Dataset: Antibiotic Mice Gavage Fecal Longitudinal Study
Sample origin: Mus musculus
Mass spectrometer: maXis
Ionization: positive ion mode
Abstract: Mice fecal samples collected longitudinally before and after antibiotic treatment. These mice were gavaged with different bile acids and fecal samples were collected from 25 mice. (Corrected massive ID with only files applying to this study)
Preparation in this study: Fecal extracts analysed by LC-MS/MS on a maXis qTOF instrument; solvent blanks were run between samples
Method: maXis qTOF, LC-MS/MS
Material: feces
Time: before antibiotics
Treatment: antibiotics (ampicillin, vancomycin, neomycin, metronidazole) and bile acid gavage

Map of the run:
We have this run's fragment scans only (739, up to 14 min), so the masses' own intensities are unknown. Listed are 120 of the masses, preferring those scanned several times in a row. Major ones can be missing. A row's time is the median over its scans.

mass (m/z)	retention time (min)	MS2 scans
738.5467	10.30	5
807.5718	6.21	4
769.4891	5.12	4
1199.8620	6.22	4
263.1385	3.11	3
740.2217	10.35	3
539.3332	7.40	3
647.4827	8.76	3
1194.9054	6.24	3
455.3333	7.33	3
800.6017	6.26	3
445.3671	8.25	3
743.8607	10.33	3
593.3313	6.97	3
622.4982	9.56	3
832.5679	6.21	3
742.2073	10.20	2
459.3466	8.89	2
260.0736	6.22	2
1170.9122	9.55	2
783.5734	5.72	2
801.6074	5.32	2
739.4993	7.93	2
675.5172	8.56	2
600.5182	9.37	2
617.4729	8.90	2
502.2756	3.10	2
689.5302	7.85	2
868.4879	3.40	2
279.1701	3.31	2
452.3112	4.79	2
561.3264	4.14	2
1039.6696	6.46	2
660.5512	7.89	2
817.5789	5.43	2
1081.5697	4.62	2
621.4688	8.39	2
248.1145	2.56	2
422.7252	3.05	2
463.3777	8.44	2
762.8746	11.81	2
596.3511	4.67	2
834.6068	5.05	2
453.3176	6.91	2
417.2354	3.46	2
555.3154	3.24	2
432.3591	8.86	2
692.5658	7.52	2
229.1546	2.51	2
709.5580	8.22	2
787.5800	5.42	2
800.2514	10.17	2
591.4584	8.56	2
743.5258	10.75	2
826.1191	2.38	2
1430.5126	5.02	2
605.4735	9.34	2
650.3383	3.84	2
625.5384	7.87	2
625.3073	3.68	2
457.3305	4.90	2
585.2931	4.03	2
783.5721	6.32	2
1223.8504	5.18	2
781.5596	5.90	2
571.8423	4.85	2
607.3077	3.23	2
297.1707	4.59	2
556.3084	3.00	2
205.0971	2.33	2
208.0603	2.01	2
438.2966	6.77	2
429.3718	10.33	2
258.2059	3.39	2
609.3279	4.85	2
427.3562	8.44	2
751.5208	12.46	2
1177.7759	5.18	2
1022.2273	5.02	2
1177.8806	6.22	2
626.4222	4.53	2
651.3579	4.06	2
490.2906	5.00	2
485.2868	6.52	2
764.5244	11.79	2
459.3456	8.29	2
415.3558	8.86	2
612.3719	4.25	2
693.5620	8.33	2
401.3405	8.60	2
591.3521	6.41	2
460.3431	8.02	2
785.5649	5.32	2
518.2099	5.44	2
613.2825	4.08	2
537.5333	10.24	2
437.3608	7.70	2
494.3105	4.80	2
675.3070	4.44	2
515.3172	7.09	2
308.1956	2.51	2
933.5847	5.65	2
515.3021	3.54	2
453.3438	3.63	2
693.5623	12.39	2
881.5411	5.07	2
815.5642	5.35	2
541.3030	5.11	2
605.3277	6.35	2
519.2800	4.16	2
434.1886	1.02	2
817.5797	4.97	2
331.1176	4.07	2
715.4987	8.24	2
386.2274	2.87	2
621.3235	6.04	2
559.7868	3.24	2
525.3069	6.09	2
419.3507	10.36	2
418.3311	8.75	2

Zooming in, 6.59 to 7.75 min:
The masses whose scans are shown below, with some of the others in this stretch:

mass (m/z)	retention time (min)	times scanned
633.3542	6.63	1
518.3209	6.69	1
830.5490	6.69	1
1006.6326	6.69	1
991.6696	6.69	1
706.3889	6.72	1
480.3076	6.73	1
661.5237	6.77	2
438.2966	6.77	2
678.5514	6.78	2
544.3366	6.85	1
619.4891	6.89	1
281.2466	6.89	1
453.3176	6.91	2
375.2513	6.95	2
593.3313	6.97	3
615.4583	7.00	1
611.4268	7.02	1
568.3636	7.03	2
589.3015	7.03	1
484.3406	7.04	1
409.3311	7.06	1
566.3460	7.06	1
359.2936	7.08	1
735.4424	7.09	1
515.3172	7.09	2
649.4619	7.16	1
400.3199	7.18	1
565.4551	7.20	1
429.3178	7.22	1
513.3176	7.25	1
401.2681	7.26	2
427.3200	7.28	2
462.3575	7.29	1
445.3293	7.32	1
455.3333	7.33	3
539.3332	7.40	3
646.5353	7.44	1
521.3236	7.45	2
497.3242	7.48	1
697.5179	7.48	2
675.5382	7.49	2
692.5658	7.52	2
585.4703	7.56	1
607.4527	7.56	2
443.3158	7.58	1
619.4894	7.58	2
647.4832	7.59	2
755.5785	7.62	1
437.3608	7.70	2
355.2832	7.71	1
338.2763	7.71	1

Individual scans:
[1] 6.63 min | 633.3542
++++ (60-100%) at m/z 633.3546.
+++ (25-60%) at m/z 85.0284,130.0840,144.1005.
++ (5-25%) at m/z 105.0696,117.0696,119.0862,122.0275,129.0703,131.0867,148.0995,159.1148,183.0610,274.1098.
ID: Small ions: 129.0703 C10H9+, 119.0862 C9H11+, 117.0696 C9H9+, 105.0696 C8H9+, 85.0284 C4H5O2+.

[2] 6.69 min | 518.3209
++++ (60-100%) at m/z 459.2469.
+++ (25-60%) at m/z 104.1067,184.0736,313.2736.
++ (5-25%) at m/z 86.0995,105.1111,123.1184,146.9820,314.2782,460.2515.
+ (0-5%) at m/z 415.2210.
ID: Tentative: LPC 16:0 (C24H50NO7P, [M+Na]+). Branching and the place of the chain on the backbone are not determined. Compound class: lysophosphatidylcholine.
Annotated peaks:
m/z 459.2469 C21H41NaO7P+
m/z 415.2210 C19H37NaO6P+
m/z 313.2736 C19H37O3+
m/z 146.9820 C2H5NaO4P+
m/z 104.1067 C5H14NO+

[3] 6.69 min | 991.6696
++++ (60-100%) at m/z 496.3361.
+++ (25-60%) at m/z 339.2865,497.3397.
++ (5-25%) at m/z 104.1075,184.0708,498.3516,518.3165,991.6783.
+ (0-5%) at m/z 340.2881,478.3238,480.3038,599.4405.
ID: Elutes with scan 2, and the two masses fit one molecule, C24H50NO7P, as [M+Na]+ there and [2M+H]+ here. That would make the ion C48H101N2O14P2+.
Annotated peaks:
m/z 991.6783 C48H101N2O14P2+ (precursor)
m/z 599.4405 C29H64N2O8P+
m/z 104.1075 C5H14NO+

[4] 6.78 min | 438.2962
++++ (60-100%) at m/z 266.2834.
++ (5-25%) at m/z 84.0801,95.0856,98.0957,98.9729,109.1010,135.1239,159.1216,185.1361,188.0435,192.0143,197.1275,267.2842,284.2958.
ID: Probably LPE O-16:1, C21H44NO6P, as [M+H]+. (p = 0.74).
Annotated peaks:
m/z 284.2958 C18H38NO+
m/z 266.2834 C18H36N+
m/z 109.1010 C8H13+
m/z 98.0957 C6H12N+
m/z 95.0856 C7H11+
m/z 84.0801 C5H10N+

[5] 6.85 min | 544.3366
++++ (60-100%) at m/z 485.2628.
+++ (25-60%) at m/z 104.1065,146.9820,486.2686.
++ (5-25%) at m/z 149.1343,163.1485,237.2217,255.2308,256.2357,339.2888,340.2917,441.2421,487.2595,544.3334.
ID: Likely formula C26H52NO7P ([M+Na]+, ion C26H52NNaO7P+). (p = 0.92). Likely class: Glycerophospholipids.
Annotated peaks:
m/z 544.3334 C26H52NNaO7P+ (precursor)
m/z 485.2628 C23H43NaO7P+
m/z 339.2888 C21H39O3+
m/z 255.2308 C16H31O2+
m/z 237.2217 C16H29O+
m/z 163.1485 C12H19+
m/z 146.9820 C2H5NaO4P+
m/z 104.1065 C5H14NO+

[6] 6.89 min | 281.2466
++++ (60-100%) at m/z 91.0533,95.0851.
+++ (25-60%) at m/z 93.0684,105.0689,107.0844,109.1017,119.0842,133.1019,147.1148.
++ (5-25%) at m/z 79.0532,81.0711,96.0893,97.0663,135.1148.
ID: Best ion formula, uncertain: C18H33O2+. This ion alone may not settle the call. (p = 0.81).
Annotated peaks:
m/z 133.1019 C10H13+
m/z 109.1017 C8H13+
m/z 105.0689 C8H9+
m/z 95.0851 C7H11+
m/z 91.0533 C7H7+
m/z 79.0532 C6H7+

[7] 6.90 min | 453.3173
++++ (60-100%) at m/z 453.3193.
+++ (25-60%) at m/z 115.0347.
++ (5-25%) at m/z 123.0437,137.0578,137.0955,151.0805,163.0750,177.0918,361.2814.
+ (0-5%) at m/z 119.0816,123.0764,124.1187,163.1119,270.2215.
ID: Small ions: 163.1119 C11H15O+, 119.0816 C4H11N2O2+.

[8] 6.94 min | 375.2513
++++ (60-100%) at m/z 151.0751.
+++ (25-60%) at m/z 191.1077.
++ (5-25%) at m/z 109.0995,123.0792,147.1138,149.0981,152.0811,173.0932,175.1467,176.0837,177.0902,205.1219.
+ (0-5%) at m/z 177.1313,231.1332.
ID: Ion formula C23H35O4+; adduct and structure open. A better scan would help confirm this. (p = 0.90).
Annotated peaks:
m/z 205.1219 C13H17O2+
m/z 177.0902 C11H13O2+
m/z 176.0837 C11H12O2+•
m/z 151.0751 C9H11O2+

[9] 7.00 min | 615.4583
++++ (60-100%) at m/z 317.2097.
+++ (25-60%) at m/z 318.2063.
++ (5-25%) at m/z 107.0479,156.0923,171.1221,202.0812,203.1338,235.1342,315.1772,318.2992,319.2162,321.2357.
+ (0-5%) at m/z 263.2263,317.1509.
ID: Best ion formula, uncertain: C36H64NaO6+.
Annotated peaks:
m/z 315.1772 C14H28NaO6+

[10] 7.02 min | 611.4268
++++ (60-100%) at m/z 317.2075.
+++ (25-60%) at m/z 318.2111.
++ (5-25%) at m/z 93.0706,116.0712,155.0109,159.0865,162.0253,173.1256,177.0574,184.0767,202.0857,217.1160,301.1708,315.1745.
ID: Best ion formula, uncertain: C36H60NaO6+. A better scan would help confirm this. (p = 0.70).
Annotated peaks:
m/z 317.2075 C18H30NaO3+
m/z 315.1745 C23H23O+
m/z 93.0706 C7H9+

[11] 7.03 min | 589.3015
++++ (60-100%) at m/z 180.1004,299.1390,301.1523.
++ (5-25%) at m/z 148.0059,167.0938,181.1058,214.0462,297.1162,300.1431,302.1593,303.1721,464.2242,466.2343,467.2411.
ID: Likely formula C33H40N4O6 ([M+H]+, ion C33H41N4O6+). (p = 0.92). Likely class: Tetrapyrroles and derivatives.
Annotated peaks:
m/z 466.2343 C26H32N3O5+
m/z 464.2242 C31H30NO3+
m/z 303.1721 C20H21N3+•
m/z 302.1593 C14H24NO6+
m/z 301.1523 C14H23NO6+•
m/z 299.1390 C17H19N2O3+
m/z 214.0462 C7H8N3O5+
m/z 180.1004 C8H12N4O+•

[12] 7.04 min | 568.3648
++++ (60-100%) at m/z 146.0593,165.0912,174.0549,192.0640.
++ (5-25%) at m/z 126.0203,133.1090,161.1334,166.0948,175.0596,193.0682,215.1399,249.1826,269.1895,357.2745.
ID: Best ion formula, uncertain: C31H54NO6S+. A better scan would help confirm this. (p = 0.76).
Annotated peaks:
m/z 269.1895 C19H25O+
m/z 174.0549 C10H8NO2+
m/z 165.0912 C10H13O2+
m/z 146.0593 C9H8NO+

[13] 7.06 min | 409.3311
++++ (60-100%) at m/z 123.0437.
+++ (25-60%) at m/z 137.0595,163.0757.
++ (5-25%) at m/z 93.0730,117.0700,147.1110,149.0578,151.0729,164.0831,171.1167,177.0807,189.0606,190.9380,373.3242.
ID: Best ion formula, uncertain: C25H45O4+. (p = 0.65).
Annotated peaks:
m/z 171.1167 C13H15+
m/z 163.0757 C10H11O2+
m/z 137.0595 C8H9O2+
m/z 123.0437 C7H7O2+
m/z 117.0700 C9H9+

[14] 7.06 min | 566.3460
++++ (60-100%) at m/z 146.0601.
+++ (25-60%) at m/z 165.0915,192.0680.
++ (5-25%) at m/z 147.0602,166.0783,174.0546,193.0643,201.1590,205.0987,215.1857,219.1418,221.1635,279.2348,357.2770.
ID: Likely formula C34H47NO6 ([M+H]+, ion C34H48NO6+). A better scan would help confirm this. (p = 0.84).
Candidates for C34H47NO6 [M+H]+, with the chance of each:
CC(CCC(=O)O)C1CCC2C3C(O)CC4CC(OC(=O)CC5C(=O)Nc6ccccc65)CCC4(C)C3CCC12C (in silico) (14%)
CC(CCC(=O)O)C1CCC2C3CC(O)C4CC(OC(=O)CC5C(=O)Nc6ccccc65)CCC4(C)C3CCC12C (in silico) (4%)
other (82%)
Annotated peaks:
m/z 357.2770 C24H37O2+
m/z 193.0643 C14H9O+
m/z 174.0546 C10H8NO2+
m/z 165.0915 C10H13O2+
m/z 146.0601 C9H8NO+

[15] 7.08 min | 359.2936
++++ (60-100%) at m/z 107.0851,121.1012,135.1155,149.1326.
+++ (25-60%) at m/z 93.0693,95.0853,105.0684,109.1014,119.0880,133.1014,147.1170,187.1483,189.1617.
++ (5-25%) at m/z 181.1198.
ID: Tentatively Lithocholic acid, CC(CCC(=O)O)C1CCC2C3CCC4CC(O)CCC4(C)C3CCC12C (C24H40O3, [M+H-H2O]+).

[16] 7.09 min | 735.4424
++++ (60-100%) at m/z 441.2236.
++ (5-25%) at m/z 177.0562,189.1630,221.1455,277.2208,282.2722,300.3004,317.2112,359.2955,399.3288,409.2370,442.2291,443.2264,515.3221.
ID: Unassigned.

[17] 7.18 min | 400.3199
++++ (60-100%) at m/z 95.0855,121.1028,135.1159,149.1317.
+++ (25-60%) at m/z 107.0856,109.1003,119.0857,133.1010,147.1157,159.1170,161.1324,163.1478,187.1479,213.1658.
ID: Best ion formula, uncertain: C26H42NO2+. This ion alone may not settle the call. (p = 0.81).
Annotated peaks:
m/z 187.1479 C14H19+
m/z 163.1478 C12H19+
m/z 161.1324 C12H17+
m/z 159.1170 C12H15+
m/z 149.1317 C11H17+
m/z 135.1159 C10H15+
m/z 133.1010 C10H13+
m/z 119.0857 C9H11+
m/z 109.1003 C8H13+
m/z 107.0856 C8H11+
m/z 95.0855 C7H11+

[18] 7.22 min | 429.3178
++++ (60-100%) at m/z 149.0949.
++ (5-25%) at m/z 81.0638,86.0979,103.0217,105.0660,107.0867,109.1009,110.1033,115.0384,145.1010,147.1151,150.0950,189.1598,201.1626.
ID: Small ions: 145.1010 C11H13+, 115.0384 C5H7O3+, 109.1009 C8H13+, 105.0660 C3H9N2O2+.

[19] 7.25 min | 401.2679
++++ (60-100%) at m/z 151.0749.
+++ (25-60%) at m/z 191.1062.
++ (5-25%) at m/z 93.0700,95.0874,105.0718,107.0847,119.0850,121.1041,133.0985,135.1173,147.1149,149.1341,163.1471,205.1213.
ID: [M+H]+ of C25H36O4; a weak lead is 11'-carboxy-gamma-tocotrienol, CC(=CCCC1(C)CCc2cc(O)c(C)c(C)c2O1)CCC=C(C)CCC(=O)O or something close to it. (p = 0.52). Likely class: Prenol lipids.
Candidates for C25H36O4 [M+H]+, with the chance of each:
11'-carboxy-gamma-tocotrienol, CC(=CCCC1(C)CCc2cc(O)c(C)c(C)c2O1)CCC=C(C)CCC(=O)O (49%)
other (51%)
Annotated peaks:
m/z 205.1213 C13H17O2+
m/z 191.1062 C12H15O2+
m/z 163.1471 C12H19+
m/z 151.0749 C9H11O2+
m/z 135.1173 C10H15+
m/z 119.0850 C9H11+
m/z 107.0847 C8H11+
m/z 93.0700 C7H9+

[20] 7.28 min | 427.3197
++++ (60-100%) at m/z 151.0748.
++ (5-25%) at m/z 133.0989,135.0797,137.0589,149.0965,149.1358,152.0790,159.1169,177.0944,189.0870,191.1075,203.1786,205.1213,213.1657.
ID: Best ion formula, uncertain: C28H43O3+. (p = 0.80).
Annotated peaks:
m/z 205.1213 C13H17O2+
m/z 203.1786 C15H23+
m/z 191.1075 C12H15O2+
m/z 159.1169 C12H15+
m/z 151.0748 C9H11O2+
m/z 149.0965 C10H13O+
m/z 137.0589 C8H9O2+
m/z 135.0797 C9H11O+

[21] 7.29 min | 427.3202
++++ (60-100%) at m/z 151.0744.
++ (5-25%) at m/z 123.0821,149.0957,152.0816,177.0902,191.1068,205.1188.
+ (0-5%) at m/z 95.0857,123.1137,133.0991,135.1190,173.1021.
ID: Best ion formula, uncertain: C28H43O3+. A better scan would help confirm this. (p = 0.79).
Annotated peaks:
m/z 191.1068 C12H15O2+
m/z 177.0902 C11H13O2+
m/z 151.0744 C9H11O2+
m/z 149.0957 C10H13O+
m/z 95.0857 C7H11+

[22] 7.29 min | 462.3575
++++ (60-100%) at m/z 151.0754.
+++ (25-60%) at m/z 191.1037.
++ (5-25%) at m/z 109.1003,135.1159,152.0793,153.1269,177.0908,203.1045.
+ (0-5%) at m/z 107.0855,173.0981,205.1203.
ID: Best ion formula, uncertain: C28H48NO4+. A better scan would help confirm this. (p = 0.83).
Annotated peaks:
m/z 177.0908 C11H13O2+
m/z 153.1269 C10H17O+
m/z 151.0754 C9H11O2+
m/z 135.1159 C10H15+
m/z 109.1003 C8H13+
m/z 107.0855 C8H11+

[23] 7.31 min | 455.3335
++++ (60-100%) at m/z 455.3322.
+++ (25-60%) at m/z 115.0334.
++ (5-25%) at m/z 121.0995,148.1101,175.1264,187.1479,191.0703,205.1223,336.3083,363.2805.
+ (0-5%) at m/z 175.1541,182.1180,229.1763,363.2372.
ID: Ion formula C24H48NaO6+; adduct and structure open. A better scan would help confirm this.

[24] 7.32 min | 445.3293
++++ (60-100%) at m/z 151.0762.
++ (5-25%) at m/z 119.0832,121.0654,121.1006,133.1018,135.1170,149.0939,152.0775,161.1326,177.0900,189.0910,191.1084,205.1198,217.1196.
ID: Best ion formula, uncertain: C28H45O4+. This ion alone may not settle the call. (p = 0.75).
Annotated peaks:
m/z 189.0910 C12H13O2+
m/z 177.0900 C11H13O2+
m/z 161.1326 C12H17+
m/z 151.0762 C9H11O2+
m/z 135.1170 C10H15+
m/z 133.1018 C10H13+
m/z 121.1006 C9H13+
m/z 121.0654 C8H9O+

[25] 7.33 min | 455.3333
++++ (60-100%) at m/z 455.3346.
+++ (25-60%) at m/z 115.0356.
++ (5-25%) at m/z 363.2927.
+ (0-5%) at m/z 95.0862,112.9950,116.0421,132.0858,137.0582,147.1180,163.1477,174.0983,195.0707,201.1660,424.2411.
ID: Likely formula C24H48O6 ([M+Na]+, ion C24H48NaO6+). A better scan would help confirm this. (p = 0.93).
Annotated peaks:
m/z 455.3346 C24H48NaO6+ (precursor)
m/z 163.1477 C12H19+
m/z 137.0582 C6H10NaO2+
m/z 115.0356 C3H8NaO3+
m/z 95.0862 C7H11+

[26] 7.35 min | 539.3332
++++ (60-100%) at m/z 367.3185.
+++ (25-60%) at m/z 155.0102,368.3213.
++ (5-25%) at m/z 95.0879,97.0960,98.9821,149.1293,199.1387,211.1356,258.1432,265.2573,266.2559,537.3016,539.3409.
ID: A weak lead: LPG 20:1, C26H51O9P, [M+H]+. A better scan would help confirm this. (p = 0.69).
Annotated peaks:
m/z 367.3185 C23H43O3+
m/z 155.0102 C3H8O5P+

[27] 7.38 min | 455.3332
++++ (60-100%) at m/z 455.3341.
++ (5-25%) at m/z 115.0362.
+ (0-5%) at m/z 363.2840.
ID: Likely formula C24H48O6 ([M+Na]+, ion C24H48NaO6+). (p = 0.98).
Annotated peaks:
m/z 455.3341 C24H48NaO6+ (precursor)
m/z 115.0362 C3H8NaO3+

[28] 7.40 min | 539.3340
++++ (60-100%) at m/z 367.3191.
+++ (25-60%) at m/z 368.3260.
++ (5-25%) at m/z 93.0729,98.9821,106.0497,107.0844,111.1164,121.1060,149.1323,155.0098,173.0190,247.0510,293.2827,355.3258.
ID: Probably LPG 20:1, C26H51O9P, as [M+H]+. (p = 0.74).
Annotated peaks:
m/z 367.3191 C23H43O3+
m/z 293.2827 C20H37O+
m/z 247.0510 C13H12O3P+
m/z 155.0098 C3H8O5P+
m/z 149.1323 C11H17+
m/z 111.1164 C8H15+

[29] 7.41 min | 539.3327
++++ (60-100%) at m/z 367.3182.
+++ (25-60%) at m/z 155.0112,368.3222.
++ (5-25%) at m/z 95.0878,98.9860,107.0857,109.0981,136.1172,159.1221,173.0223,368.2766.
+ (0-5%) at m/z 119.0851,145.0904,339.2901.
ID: Ion formula C26H52O9P+; adduct and structure open.

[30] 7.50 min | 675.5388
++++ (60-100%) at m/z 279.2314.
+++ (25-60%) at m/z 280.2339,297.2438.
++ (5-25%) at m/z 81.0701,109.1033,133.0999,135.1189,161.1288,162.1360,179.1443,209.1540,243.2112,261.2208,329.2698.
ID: A weak lead: PE-Cer 35:1;O2, C37H75N2O6P, [M+H]+. A better scan would help confirm this. (p = 0.68).
Annotated peaks:
m/z 279.2314 C18H31O2+
m/z 261.2208 C18H29O+
m/z 243.2112 C18H27+
m/z 209.1540 C13H21O2+
m/z 161.1288 C7H17N2O2+
m/z 81.0701 C6H9+

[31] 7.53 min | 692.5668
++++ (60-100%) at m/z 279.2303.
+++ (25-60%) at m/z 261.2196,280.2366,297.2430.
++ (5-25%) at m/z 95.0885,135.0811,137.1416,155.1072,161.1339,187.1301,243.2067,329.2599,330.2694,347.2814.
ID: Appears at about the same time as scan 30, and together they fit one molecule, C37H75N2O6P, as [M+H]+ there and [M+NH4]+ here. Going by this scan only: Small ions: 155.1072 C9H15O2+, 135.0811 C9H11O+.

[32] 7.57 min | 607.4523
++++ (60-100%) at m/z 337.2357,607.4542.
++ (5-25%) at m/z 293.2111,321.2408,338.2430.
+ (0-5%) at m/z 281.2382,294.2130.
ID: Best ion formula, uncertain: C34H64NaO7+.
Annotated peaks:
m/z 607.4542 C34H64NaO7+ (precursor)
m/z 293.2111 C18H29O3+

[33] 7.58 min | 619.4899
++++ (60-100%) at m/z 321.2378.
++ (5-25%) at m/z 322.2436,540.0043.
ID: Best ion formula, uncertain: C36H68NaO6+. A better scan would help confirm this.

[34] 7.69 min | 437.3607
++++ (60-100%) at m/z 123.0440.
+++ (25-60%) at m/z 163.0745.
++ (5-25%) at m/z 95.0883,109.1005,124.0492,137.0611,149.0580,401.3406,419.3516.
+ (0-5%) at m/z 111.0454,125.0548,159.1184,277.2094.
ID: Small ions: 123.0440 C7H7O2+, 109.1005 C8H13+.

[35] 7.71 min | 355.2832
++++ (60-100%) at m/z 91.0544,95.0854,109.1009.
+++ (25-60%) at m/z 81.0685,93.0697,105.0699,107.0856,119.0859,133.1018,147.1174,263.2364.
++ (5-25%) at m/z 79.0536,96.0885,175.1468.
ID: Best ion formula, uncertain: C21H39O4+. (p = 0.80).
Annotated peaks:
m/z 263.2364 C18H31O+
m/z 147.1174 C11H15+
m/z 133.1018 C10H13+
m/z 119.0859 C9H11+
m/z 109.1009 C8H13+
m/z 107.0856 C8H11+
m/z 105.0699 C8H9+
m/z 95.0854 C7H11+
m/z 93.0697 C7H9+
m/z 91.0544 C7H7+
m/z 79.0536 C6H7+

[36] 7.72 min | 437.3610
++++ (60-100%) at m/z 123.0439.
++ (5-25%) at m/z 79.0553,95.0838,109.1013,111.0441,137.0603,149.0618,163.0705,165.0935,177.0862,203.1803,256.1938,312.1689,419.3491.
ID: Small ions: 137.0603 C8H9O2+, 111.0441 C6H7O2+, 109.1013 C8H13+.

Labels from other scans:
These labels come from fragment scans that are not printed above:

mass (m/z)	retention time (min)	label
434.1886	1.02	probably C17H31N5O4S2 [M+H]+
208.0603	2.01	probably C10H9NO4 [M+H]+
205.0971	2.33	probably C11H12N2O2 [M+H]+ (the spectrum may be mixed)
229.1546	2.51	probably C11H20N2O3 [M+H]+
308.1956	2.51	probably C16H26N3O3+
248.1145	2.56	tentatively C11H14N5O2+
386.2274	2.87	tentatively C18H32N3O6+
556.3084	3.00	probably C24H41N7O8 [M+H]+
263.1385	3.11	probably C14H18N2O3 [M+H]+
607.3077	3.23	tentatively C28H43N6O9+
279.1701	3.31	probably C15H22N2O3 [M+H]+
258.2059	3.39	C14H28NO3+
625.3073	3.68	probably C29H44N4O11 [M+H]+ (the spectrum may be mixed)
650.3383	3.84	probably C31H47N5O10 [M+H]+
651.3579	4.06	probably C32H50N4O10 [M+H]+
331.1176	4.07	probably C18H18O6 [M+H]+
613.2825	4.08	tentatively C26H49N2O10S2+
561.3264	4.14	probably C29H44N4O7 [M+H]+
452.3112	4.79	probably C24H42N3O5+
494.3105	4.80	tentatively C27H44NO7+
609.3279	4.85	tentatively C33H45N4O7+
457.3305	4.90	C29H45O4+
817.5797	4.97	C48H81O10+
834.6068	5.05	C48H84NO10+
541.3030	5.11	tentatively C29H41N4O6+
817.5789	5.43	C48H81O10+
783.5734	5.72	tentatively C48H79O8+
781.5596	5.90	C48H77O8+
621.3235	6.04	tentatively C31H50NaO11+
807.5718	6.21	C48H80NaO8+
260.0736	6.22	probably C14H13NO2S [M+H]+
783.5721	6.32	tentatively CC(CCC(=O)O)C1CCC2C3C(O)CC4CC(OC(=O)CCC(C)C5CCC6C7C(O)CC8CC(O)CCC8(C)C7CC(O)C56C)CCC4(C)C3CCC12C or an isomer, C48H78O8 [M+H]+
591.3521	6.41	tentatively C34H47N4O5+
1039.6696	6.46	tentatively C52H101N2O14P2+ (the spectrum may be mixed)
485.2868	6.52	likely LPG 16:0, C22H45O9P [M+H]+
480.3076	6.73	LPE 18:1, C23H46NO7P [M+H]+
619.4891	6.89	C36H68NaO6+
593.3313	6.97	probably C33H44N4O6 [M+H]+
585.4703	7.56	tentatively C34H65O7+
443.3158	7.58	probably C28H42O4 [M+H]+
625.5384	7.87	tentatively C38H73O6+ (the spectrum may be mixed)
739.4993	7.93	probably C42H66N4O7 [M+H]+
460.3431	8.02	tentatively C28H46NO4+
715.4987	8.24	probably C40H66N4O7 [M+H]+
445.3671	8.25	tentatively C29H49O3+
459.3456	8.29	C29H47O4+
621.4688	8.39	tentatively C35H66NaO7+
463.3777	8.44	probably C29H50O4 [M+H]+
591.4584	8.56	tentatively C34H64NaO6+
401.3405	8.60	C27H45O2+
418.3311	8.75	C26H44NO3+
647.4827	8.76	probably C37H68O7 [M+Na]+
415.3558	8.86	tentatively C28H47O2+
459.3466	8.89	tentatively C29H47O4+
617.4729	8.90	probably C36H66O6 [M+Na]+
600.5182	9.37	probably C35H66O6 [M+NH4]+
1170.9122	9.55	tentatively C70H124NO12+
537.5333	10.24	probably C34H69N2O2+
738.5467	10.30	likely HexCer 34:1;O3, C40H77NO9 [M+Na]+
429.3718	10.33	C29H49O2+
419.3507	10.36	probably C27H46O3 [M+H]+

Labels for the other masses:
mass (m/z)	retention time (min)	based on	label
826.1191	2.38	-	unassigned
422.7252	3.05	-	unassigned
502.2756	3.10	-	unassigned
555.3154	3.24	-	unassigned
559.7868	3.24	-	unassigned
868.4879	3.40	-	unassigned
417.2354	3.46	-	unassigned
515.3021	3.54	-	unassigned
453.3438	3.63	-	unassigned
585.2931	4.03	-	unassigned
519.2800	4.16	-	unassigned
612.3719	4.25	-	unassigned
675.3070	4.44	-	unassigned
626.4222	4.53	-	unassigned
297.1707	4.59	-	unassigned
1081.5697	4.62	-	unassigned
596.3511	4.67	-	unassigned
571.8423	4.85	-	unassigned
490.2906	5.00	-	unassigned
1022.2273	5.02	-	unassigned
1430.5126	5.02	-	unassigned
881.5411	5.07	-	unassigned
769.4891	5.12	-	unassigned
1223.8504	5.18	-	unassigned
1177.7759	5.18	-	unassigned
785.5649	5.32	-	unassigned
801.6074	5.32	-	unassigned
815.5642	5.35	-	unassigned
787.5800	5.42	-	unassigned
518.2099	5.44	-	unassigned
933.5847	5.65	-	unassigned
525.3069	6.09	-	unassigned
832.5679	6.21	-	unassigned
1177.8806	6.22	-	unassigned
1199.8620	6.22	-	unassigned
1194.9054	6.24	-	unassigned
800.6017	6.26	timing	probably [M+NH4]+ of the molecule that gives 783.5721 (C48H78O8)
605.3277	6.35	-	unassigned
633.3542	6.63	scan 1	unassigned
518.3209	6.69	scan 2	tentatively LPC 16:0 or an isomer, C24H50NO7P [M+Na]+
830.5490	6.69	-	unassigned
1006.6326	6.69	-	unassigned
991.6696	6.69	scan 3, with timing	probably [2M+H]+ of the molecule that gives 518.3209 (tentatively LPC 16:0 or an isomer)
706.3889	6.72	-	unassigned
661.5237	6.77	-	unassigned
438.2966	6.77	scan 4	likely LPE O-16:1, C21H44NO6P [M+H]+
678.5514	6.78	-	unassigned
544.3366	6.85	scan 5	probably C26H52NO7P [M+Na]+
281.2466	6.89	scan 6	tentatively C18H33O2+
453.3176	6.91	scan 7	unassigned
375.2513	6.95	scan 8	probably C23H35O4+
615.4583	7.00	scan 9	tentatively C36H64NaO6+
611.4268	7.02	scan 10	tentatively C36H60NaO6+
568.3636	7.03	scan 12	tentatively C31H54NO6S+
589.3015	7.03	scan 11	probably C33H40N4O6 [M+H]+
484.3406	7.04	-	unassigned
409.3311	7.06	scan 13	tentatively C25H45O4+
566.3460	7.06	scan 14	probably C34H47NO6 [M+H]+
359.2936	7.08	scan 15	tentatively Lithocholic acid, C24H40O3 [M+H-H2O]+
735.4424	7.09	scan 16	unassigned
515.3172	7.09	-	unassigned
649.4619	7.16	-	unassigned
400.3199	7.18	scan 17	tentatively C26H42NO2+
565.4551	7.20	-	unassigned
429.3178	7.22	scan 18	unassigned
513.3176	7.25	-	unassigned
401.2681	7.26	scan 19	tentatively 11'-carboxy-gamma-tocotrienol or an isomer, C25H36O4 [M+H]+
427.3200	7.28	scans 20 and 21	tentatively C28H43O3+
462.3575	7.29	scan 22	tentatively C28H48NO4+
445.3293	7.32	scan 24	tentatively C28H45O4+
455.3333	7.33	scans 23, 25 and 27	probably C24H48O6 [M+Na]+
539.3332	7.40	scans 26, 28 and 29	likely LPG 20:1, C26H51O9P [M+H]+
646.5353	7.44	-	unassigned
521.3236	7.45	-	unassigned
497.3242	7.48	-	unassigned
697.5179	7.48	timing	probably [M+Na]+ of the molecule that gives 675.5382 (tentatively PE-Cer 35:1;O2)
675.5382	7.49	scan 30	tentatively PE-Cer 35:1;O2, C37H75N2O6P [M+H]+
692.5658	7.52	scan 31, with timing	probably [M+NH4]+ of the molecule that gives 675.5382 (tentatively PE-Cer 35:1;O2)
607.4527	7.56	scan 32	tentatively C34H64NaO7+
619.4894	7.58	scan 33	tentatively C36H68NaO6+
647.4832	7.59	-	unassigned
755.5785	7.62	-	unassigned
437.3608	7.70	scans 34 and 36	unassigned
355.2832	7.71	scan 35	tentatively C21H39O4+
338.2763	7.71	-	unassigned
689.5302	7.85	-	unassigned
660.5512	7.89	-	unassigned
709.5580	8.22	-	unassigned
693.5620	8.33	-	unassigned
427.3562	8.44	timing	probably [M+H-2H2O]+ of the molecule that gives 463.3777 (C29H50O4)
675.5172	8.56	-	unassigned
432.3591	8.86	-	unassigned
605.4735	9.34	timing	probably [M+Na]+ of the molecule that gives 600.5182 (C35H66O6)
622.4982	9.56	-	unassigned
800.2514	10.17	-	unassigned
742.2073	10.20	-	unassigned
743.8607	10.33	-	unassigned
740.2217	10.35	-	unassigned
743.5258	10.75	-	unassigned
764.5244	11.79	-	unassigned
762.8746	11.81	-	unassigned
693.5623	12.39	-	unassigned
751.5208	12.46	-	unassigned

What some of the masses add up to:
- At 6.32 min, 2 masses probably come from one molecule, tentatively CC(CCC(=O)O)C1CCC2C3C(O)CC4CC(OC(=O)CCC(C)C5CCC6C7C(O)CC8CC(O)CCC8(C)C7CC(O)C56C)CCC4(C)C3CCC12C or an isomer (C48H78O8): 783.5721 [M+H]+ and 800.6017 [M+NH4]+.
- At 6.69 min, 2 masses probably come from one molecule, tentatively LPC 16:0 or an isomer (C24H50NO7P): 518.3209 [M+Na]+ and 991.6696 [2M+H]+.
- At 7.49 min, 3 masses probably come from one molecule, tentatively PE-Cer 35:1;O2 (C37H75N2O6P): 675.5382 [M+H]+, 697.5179 [M+Na]+ and 692.5658 [M+NH4]+.
- At 8.44 min, 2 masses probably come from one molecule, C29H50O4: 463.3777 [M+H]+ and 427.3562 [M+H-2H2O]+.
- At 9.37 min, 2 masses probably come from one molecule, C35H66O6: 600.5182 [M+NH4]+ and 605.4735 [M+Na]+.